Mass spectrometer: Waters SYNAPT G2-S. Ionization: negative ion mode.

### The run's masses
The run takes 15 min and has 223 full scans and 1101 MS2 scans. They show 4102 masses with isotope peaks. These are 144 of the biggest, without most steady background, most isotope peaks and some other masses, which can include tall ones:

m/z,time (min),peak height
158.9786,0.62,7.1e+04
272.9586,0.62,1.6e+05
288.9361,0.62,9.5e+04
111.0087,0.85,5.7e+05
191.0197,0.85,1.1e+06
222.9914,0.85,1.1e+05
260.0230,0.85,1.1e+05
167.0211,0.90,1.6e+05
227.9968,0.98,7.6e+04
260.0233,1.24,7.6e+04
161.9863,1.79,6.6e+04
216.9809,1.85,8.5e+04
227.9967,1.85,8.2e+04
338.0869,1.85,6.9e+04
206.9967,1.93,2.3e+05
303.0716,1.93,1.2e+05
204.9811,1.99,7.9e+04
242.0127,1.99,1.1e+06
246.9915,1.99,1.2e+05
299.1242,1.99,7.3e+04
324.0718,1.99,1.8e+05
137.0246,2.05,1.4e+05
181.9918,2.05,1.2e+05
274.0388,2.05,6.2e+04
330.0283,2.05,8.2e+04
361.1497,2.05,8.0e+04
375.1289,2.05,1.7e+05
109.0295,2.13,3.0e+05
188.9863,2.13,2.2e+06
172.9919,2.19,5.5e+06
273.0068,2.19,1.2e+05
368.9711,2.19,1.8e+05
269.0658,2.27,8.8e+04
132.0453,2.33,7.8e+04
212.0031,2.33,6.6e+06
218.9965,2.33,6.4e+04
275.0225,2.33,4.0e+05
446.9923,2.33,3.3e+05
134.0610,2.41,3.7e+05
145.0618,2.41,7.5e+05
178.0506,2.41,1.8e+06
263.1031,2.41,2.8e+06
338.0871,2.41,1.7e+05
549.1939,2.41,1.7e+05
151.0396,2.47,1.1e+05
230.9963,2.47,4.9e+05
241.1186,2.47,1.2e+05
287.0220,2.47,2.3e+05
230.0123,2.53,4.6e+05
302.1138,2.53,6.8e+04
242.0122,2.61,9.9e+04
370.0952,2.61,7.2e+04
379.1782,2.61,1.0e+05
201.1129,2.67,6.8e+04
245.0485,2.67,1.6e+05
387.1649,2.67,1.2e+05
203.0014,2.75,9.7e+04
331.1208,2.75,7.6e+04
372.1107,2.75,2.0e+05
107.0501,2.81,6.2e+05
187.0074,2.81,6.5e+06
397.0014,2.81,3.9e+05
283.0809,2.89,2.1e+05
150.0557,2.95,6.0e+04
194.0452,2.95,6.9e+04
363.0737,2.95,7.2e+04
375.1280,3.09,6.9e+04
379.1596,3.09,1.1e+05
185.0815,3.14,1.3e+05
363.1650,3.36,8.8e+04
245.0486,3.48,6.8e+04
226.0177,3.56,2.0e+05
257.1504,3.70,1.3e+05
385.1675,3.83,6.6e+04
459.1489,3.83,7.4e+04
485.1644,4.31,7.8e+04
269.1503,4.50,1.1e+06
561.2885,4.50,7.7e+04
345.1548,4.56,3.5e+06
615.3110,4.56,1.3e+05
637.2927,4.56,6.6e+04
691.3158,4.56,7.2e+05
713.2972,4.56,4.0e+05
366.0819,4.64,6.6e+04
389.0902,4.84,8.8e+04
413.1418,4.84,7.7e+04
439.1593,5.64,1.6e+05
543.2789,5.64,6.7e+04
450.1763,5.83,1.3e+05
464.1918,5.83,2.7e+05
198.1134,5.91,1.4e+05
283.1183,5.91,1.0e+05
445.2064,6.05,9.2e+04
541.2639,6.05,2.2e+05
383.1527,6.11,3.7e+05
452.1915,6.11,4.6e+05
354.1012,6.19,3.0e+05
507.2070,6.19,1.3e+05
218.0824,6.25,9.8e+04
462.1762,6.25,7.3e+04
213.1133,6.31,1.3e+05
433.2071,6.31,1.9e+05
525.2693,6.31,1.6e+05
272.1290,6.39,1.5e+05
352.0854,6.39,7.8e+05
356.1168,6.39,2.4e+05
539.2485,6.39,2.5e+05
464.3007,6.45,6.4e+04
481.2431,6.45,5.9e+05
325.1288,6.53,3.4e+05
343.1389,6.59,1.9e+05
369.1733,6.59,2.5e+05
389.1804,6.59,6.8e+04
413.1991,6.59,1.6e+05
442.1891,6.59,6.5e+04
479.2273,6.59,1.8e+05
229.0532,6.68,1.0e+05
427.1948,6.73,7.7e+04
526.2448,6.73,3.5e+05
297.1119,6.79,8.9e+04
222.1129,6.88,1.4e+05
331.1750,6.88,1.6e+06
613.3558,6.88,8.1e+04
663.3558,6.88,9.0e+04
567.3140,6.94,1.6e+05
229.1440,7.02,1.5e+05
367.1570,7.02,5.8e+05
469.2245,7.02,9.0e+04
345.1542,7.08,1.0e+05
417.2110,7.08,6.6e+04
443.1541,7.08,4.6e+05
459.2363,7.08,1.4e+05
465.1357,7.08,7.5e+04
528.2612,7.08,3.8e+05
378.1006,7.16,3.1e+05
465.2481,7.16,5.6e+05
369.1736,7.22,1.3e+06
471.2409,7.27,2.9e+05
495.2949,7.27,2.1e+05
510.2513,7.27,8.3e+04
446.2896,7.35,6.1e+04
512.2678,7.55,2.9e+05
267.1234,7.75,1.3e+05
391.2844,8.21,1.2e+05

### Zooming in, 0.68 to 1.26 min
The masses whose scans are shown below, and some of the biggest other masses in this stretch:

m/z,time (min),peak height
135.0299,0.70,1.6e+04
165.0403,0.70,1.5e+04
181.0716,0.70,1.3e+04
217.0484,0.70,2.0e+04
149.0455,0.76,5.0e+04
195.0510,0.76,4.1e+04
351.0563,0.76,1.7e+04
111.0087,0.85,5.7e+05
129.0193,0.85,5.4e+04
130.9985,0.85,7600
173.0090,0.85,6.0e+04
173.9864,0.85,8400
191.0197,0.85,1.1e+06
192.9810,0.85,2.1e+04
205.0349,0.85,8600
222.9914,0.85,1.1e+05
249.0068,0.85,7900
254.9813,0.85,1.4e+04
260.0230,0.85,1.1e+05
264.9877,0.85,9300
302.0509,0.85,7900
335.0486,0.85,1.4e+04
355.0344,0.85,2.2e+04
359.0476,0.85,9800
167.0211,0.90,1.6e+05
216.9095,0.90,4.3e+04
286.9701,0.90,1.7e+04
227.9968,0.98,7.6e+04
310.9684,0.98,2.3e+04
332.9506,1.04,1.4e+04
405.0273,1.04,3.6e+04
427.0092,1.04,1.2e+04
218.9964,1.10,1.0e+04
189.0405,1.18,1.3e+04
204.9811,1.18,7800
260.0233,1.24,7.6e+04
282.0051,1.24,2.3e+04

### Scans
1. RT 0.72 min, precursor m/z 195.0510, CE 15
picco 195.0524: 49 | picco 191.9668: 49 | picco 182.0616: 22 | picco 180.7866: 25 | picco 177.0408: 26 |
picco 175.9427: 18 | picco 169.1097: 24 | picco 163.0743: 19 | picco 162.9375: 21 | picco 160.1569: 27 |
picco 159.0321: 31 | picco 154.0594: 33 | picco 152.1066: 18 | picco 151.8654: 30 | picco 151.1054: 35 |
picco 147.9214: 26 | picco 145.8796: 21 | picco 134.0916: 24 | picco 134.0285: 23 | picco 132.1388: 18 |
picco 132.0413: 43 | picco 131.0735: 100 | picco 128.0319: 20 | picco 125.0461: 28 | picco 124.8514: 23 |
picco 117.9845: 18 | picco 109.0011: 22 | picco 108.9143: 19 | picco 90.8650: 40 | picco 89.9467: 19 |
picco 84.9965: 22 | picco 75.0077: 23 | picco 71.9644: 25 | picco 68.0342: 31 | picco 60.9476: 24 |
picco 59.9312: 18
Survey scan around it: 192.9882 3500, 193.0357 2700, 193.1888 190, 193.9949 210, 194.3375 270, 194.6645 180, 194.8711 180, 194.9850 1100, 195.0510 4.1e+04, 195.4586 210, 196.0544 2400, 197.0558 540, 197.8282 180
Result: Mass differences fit H2O to 177.0408. Peaks explained: 177.0408 C6H9O6-, 125.0461 C3H9O5-. Best ion formula, uncertain: C6H11O7-. Much of the strong signal is not assigned to this ion.

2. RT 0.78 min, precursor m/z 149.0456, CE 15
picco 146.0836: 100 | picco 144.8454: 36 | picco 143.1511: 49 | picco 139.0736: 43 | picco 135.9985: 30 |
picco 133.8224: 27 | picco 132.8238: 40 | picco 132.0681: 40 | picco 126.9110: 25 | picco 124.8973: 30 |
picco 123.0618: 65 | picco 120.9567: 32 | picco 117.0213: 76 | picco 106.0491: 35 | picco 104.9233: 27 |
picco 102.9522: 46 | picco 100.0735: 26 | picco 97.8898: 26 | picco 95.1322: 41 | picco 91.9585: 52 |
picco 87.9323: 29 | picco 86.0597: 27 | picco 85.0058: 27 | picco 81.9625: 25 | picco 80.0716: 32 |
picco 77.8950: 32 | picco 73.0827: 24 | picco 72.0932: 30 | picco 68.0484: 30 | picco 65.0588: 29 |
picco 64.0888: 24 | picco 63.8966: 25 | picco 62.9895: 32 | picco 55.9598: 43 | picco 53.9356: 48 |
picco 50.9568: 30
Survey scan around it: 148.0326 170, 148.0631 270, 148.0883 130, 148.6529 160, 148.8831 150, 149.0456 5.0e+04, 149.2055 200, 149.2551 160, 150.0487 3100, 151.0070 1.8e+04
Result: Best ion formula, uncertain: C5H9O5-. This scan alone may not settle the call. Much of the strong signal is not assigned to this ion.

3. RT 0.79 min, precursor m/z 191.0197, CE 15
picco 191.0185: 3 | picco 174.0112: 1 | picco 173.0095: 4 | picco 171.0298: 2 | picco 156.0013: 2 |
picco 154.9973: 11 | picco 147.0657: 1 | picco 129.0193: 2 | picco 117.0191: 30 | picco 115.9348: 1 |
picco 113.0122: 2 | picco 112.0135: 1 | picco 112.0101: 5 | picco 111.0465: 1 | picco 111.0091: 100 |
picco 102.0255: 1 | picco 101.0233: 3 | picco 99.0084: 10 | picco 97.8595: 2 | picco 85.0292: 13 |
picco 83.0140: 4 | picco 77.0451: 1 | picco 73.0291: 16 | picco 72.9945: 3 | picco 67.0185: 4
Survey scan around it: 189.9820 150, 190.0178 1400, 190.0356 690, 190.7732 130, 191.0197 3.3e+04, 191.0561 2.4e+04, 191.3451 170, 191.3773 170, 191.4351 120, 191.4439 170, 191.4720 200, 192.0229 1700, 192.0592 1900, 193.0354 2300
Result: Mass differences fit C2H2O3 to 117.0191. Tentatively Citric acid, O=C(O)CC(O)(CC(=O)O)C(=O)O (C6H8O7, [M-H]-). This scan alone may not settle the call. Estimated probability 0.53.
Possible structures for C6H8O7 [M-H]- (probability): Citric acid, O=C(O)CC(O)(CC(=O)O)C(=O)O 0.53; 2-(dioxiran-3-ylmethyl)-2-hydroxybutanedioic acid, O=C(O)CC(O)(CC1OO1)C(=O)O 0.04; other 0.43

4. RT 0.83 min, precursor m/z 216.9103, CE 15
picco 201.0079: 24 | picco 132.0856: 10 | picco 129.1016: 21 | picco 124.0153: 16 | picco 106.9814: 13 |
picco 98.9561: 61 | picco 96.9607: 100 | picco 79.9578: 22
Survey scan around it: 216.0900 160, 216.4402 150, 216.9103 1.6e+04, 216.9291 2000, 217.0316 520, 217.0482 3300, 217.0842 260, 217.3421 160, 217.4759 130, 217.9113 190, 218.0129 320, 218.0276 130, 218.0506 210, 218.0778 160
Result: Likely inorganic or metal-containing ion. This scan alone may not settle the call. Estimated probability 0.78.

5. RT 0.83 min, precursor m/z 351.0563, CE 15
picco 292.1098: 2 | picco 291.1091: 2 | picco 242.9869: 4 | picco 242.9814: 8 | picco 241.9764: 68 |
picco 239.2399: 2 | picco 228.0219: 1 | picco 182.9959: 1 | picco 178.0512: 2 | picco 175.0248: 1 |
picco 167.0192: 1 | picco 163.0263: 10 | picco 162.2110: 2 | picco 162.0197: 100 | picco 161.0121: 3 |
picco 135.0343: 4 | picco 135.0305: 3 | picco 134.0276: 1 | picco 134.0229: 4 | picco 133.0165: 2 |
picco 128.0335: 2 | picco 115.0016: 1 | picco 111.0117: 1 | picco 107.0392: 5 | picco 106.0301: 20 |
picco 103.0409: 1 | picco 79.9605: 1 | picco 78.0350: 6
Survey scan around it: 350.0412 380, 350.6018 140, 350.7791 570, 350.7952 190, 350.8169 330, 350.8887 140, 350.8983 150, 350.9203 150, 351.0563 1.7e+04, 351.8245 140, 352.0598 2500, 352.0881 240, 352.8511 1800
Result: Composition C12H15O12-; not identified further. This scan alone may not settle the call. Much of the strong signal is not assigned to this ion.

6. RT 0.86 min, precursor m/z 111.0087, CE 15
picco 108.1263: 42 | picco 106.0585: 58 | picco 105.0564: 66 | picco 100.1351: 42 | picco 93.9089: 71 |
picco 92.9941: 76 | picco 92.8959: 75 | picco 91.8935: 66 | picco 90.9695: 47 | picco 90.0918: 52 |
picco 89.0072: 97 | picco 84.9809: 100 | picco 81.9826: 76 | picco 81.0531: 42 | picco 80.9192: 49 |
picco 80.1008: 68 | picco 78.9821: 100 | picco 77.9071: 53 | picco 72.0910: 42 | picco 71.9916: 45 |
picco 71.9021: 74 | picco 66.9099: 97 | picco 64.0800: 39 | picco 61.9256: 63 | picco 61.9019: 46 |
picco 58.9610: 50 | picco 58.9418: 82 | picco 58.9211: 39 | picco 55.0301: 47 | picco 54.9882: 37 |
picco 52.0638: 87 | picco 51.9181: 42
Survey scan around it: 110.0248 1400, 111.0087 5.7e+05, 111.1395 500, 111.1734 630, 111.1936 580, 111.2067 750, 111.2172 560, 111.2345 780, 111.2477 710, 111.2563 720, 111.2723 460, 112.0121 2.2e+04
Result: Best ion formula, uncertain: C5H3O3-. Possibly formed in the source. Much of the strong signal is not assigned to this ion.

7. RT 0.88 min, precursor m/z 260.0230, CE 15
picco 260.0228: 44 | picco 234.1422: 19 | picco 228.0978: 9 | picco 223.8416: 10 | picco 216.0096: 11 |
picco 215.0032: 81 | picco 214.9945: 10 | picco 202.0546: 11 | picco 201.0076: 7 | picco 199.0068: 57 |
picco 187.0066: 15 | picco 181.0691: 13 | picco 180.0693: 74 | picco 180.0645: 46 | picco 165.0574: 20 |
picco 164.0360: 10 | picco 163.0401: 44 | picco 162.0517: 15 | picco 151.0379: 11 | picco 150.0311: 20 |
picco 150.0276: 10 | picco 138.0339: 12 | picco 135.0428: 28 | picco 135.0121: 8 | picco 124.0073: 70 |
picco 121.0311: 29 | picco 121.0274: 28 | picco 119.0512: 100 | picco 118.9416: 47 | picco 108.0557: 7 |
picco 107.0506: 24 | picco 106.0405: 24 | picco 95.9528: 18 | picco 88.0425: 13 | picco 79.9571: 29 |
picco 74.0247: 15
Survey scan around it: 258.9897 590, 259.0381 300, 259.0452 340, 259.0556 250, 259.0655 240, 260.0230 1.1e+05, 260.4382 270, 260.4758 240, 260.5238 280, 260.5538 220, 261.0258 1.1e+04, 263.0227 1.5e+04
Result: Mass differences fit CH3NO to 215.0032. Assigned ions: 215.0032 C8H7O5S-, 119.0512 C8H7O-. Best ion formula, uncertain: C9H10NO6S-. Estimated probability 0.59.
Possible structures for C9H11NO6S [M-H]- (probability): tyrosine O-sulfate, NC(Cc1ccc(OS(=O)(=O)O)cc1)C(=O)O 0.20; 2-amino-3-(2-sulfooxyphenyl)propanoic acid, NC(Cc1ccccc1OS(=O)(=O)O)C(=O)O 0.07; other 0.73

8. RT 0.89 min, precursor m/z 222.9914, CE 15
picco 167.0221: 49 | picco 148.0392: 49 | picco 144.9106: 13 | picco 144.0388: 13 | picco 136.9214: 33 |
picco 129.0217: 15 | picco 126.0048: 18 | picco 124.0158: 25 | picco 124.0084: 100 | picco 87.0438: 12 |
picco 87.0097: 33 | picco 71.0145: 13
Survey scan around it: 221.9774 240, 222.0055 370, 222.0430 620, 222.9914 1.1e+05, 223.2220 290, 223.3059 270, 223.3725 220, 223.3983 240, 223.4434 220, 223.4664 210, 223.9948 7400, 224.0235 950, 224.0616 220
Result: Composition C6H7O7S-; not identified further. This scan alone may not settle the call. Much of the strong signal is not assigned to this ion.

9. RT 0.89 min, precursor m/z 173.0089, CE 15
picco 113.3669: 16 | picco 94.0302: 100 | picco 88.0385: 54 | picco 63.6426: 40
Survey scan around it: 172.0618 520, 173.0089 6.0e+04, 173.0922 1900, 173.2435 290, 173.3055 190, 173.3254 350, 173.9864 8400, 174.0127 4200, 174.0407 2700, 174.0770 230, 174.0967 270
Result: Best ion formula, uncertain: C6H5O6-. This scan alone may not settle the call. Much of the strong signal is not assigned to this ion.

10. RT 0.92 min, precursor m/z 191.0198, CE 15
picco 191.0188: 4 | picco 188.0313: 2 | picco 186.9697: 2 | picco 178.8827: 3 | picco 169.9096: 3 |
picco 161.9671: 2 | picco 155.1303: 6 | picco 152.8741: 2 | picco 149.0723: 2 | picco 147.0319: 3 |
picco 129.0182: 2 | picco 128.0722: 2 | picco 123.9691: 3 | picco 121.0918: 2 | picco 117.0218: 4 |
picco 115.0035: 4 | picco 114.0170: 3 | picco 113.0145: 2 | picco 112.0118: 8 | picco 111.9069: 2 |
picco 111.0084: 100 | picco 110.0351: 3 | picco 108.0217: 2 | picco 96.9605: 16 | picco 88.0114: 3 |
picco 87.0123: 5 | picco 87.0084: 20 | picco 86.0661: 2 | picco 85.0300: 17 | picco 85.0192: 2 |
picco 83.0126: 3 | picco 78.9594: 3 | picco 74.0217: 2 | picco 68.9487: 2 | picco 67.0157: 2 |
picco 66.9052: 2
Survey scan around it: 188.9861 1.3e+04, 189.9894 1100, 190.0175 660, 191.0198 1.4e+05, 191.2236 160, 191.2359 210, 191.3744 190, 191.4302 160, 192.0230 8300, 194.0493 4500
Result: Tentatively Citric acid, O=C(O)CC(O)(CC(=O)O)C(=O)O (C6H8O7, [M-H]-). Estimated probability 0.56.
Possible structures for C6H8O7 [M-H]- (probability): Citric acid, O=C(O)CC(O)(CC(=O)O)C(=O)O 0.56; 2-(dioxiran-3-ylmethyl)-2-hydroxybutanedioic acid, O=C(O)CC(O)(CC1OO1)C(=O)O 0.08; 2-(1-hydroperoxyethenyl)-2-hydroxybutanedioic acid, C=C(OO)C(O)(CC(=O)O)C(=O)O 0.04; other 0.32

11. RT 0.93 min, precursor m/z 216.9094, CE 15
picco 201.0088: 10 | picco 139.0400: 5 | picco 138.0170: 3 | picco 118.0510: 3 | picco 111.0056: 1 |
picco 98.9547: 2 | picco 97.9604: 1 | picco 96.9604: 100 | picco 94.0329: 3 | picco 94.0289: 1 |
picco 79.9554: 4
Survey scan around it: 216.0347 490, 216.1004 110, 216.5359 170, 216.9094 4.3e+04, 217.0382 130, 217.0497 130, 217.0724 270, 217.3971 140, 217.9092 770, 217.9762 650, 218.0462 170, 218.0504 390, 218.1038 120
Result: Likely inorganic or metal-containing ion. This scan alone may not settle the call. Estimated probability 0.78.

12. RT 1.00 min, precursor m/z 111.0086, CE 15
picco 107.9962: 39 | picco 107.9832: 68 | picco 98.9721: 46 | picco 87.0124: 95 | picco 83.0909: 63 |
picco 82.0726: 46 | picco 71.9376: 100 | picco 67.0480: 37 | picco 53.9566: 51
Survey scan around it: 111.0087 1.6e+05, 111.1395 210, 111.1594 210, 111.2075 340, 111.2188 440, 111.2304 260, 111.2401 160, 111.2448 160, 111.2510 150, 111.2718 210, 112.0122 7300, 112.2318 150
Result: Comes out with scan 10, whose fragments include this mass, so it may be a piece formed before the scan. Going by this scan only: Best ion formula, uncertain: C5H3O3-. Much of the strong signal is not assigned to this ion.

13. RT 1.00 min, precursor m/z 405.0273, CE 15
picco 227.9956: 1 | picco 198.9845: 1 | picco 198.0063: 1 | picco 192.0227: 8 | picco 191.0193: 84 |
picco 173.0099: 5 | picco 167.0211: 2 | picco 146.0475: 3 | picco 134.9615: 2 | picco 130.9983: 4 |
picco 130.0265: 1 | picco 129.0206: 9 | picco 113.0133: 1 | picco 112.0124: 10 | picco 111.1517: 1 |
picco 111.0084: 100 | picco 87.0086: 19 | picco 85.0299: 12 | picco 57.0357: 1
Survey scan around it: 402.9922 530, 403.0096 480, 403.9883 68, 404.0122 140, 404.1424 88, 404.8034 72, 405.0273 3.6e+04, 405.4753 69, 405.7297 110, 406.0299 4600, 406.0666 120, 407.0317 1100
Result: Tentative formulas, best first: C12H14N4O8PS- 0.14.

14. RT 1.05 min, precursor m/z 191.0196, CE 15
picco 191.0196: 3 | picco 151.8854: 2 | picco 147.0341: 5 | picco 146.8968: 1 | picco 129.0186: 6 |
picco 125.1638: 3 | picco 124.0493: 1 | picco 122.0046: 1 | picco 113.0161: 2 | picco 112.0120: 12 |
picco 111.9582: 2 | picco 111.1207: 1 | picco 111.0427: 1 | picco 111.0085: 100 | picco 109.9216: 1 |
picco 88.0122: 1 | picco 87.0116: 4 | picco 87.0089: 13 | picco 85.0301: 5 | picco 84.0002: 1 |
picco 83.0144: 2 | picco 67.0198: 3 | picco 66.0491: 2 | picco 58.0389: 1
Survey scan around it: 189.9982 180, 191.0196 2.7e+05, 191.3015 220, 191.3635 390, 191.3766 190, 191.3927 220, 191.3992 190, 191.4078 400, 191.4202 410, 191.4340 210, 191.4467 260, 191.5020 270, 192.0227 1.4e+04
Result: Assigned product ions: 129.0186 C5H5O4-, 111.0085 C5H3O3-, 87.0089 C3H3O3-, 85.0301 C4H5O2-. Likely Citric acid, O=C(O)CC(O)(CC(=O)O)C(=O)O (C6H8O7, [M-H]-). Estimated probability 0.90. Class: Carboxylic acids and derivatives.
Possible structures for C6H8O7 [M-H]- (probability): Citric acid, O=C(O)CC(O)(CC(=O)O)C(=O)O 0.90; other 0.10

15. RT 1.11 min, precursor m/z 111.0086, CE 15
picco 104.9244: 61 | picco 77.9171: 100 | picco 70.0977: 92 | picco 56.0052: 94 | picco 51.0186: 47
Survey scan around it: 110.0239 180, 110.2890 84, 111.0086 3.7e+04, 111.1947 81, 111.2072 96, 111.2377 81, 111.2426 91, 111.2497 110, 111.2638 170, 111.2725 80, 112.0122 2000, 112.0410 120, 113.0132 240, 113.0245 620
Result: Appears at about the same time as scan 14, which has this ion among its fragments, so it may be a piece formed before the scan. From this scan alone: Best ion formula, uncertain: C5H3O3-. Much of the strong signal is not assigned to this ion.

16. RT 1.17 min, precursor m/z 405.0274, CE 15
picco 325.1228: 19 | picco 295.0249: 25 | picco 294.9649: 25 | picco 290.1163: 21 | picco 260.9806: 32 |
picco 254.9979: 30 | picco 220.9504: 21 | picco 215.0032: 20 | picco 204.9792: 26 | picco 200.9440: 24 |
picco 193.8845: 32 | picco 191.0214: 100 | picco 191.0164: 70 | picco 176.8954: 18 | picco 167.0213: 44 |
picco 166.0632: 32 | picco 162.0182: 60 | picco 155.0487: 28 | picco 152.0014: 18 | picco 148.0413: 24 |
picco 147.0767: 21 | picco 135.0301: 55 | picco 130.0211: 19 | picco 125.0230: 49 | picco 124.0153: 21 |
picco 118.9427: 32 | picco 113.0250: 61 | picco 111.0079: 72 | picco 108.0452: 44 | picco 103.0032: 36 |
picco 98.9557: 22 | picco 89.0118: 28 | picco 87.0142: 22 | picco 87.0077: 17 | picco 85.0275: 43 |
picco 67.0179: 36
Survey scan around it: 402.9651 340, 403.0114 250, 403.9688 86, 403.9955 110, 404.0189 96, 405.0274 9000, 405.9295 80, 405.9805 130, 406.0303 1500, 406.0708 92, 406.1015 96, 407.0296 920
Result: Unassigned.

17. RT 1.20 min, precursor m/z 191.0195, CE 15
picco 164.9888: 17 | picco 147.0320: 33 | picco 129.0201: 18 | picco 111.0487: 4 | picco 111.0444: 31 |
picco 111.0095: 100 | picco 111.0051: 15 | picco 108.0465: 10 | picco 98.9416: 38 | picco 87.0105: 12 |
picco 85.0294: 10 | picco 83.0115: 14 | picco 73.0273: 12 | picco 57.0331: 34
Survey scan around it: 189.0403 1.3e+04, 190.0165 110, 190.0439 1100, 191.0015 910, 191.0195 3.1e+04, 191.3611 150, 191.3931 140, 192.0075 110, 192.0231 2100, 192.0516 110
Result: Fragments: 129.0201 C5H5O4-, 111.0095 C5H3O3-, 85.0294 C4H5O2-. C6H7O7-; most likely C6H8O7 as [M-H]-. No structure assigned.

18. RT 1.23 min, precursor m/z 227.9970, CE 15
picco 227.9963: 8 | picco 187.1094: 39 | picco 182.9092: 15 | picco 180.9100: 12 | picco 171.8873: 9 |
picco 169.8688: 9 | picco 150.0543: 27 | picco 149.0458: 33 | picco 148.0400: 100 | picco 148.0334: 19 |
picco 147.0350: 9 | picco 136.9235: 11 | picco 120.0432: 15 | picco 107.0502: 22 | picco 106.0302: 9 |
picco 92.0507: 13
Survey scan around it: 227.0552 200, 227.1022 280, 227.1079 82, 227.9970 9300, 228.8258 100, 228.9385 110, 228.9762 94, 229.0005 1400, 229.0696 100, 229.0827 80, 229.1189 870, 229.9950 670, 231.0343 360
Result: Mass differences fit SO3 to 148.0400. Composition C8H6NO5S-; not identified further. This scan alone may not settle the call. Much of the strong signal is not assigned to this ion.

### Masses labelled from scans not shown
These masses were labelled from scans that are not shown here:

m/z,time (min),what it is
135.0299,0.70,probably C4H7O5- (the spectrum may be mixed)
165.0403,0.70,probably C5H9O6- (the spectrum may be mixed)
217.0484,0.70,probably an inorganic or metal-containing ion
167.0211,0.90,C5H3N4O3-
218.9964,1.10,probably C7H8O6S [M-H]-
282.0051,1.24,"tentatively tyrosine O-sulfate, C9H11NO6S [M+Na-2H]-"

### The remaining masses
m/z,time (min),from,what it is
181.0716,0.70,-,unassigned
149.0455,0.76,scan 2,tentatively C5H9O5- (the spectrum may be mixed)
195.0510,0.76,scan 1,tentatively C6H11O7- (the spectrum may be mixed)
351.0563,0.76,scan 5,probably C12H15O12- (the spectrum may be mixed)
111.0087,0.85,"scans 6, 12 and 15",tentatively C5H3O3- (the spectrum may be mixed)
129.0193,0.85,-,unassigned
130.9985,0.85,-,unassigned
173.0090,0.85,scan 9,tentatively C6H5O6- (the spectrum may be mixed)
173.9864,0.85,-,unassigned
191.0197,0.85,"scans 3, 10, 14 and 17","likely Citric acid, C6H8O7 [M-H]-"
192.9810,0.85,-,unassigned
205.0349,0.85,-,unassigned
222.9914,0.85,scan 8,probably C6H7O7S- (the spectrum may be mixed)
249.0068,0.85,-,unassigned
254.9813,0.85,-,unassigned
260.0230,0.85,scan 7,tentatively C9H10NO6S-
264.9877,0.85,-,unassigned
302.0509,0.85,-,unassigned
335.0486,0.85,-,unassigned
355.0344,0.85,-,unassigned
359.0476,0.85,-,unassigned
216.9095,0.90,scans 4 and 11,probably an inorganic or metal-containing ion
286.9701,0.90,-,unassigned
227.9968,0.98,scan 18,probably C8H6NO5S- (the spectrum may be mixed)
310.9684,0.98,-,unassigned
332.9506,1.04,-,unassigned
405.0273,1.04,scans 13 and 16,unassigned
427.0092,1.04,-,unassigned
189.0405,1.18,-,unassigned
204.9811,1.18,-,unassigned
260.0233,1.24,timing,probably [M-H]- of the molecule that gives 282.0051 (tentatively tyrosine O-sulfate)

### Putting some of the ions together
- At 1.24 min, 2 masses probably come from one molecule, tentatively tyrosine O-sulfate (C9H11NO6S): 282.0051 [M+Na-2H]- and 260.0233 [M-H]-.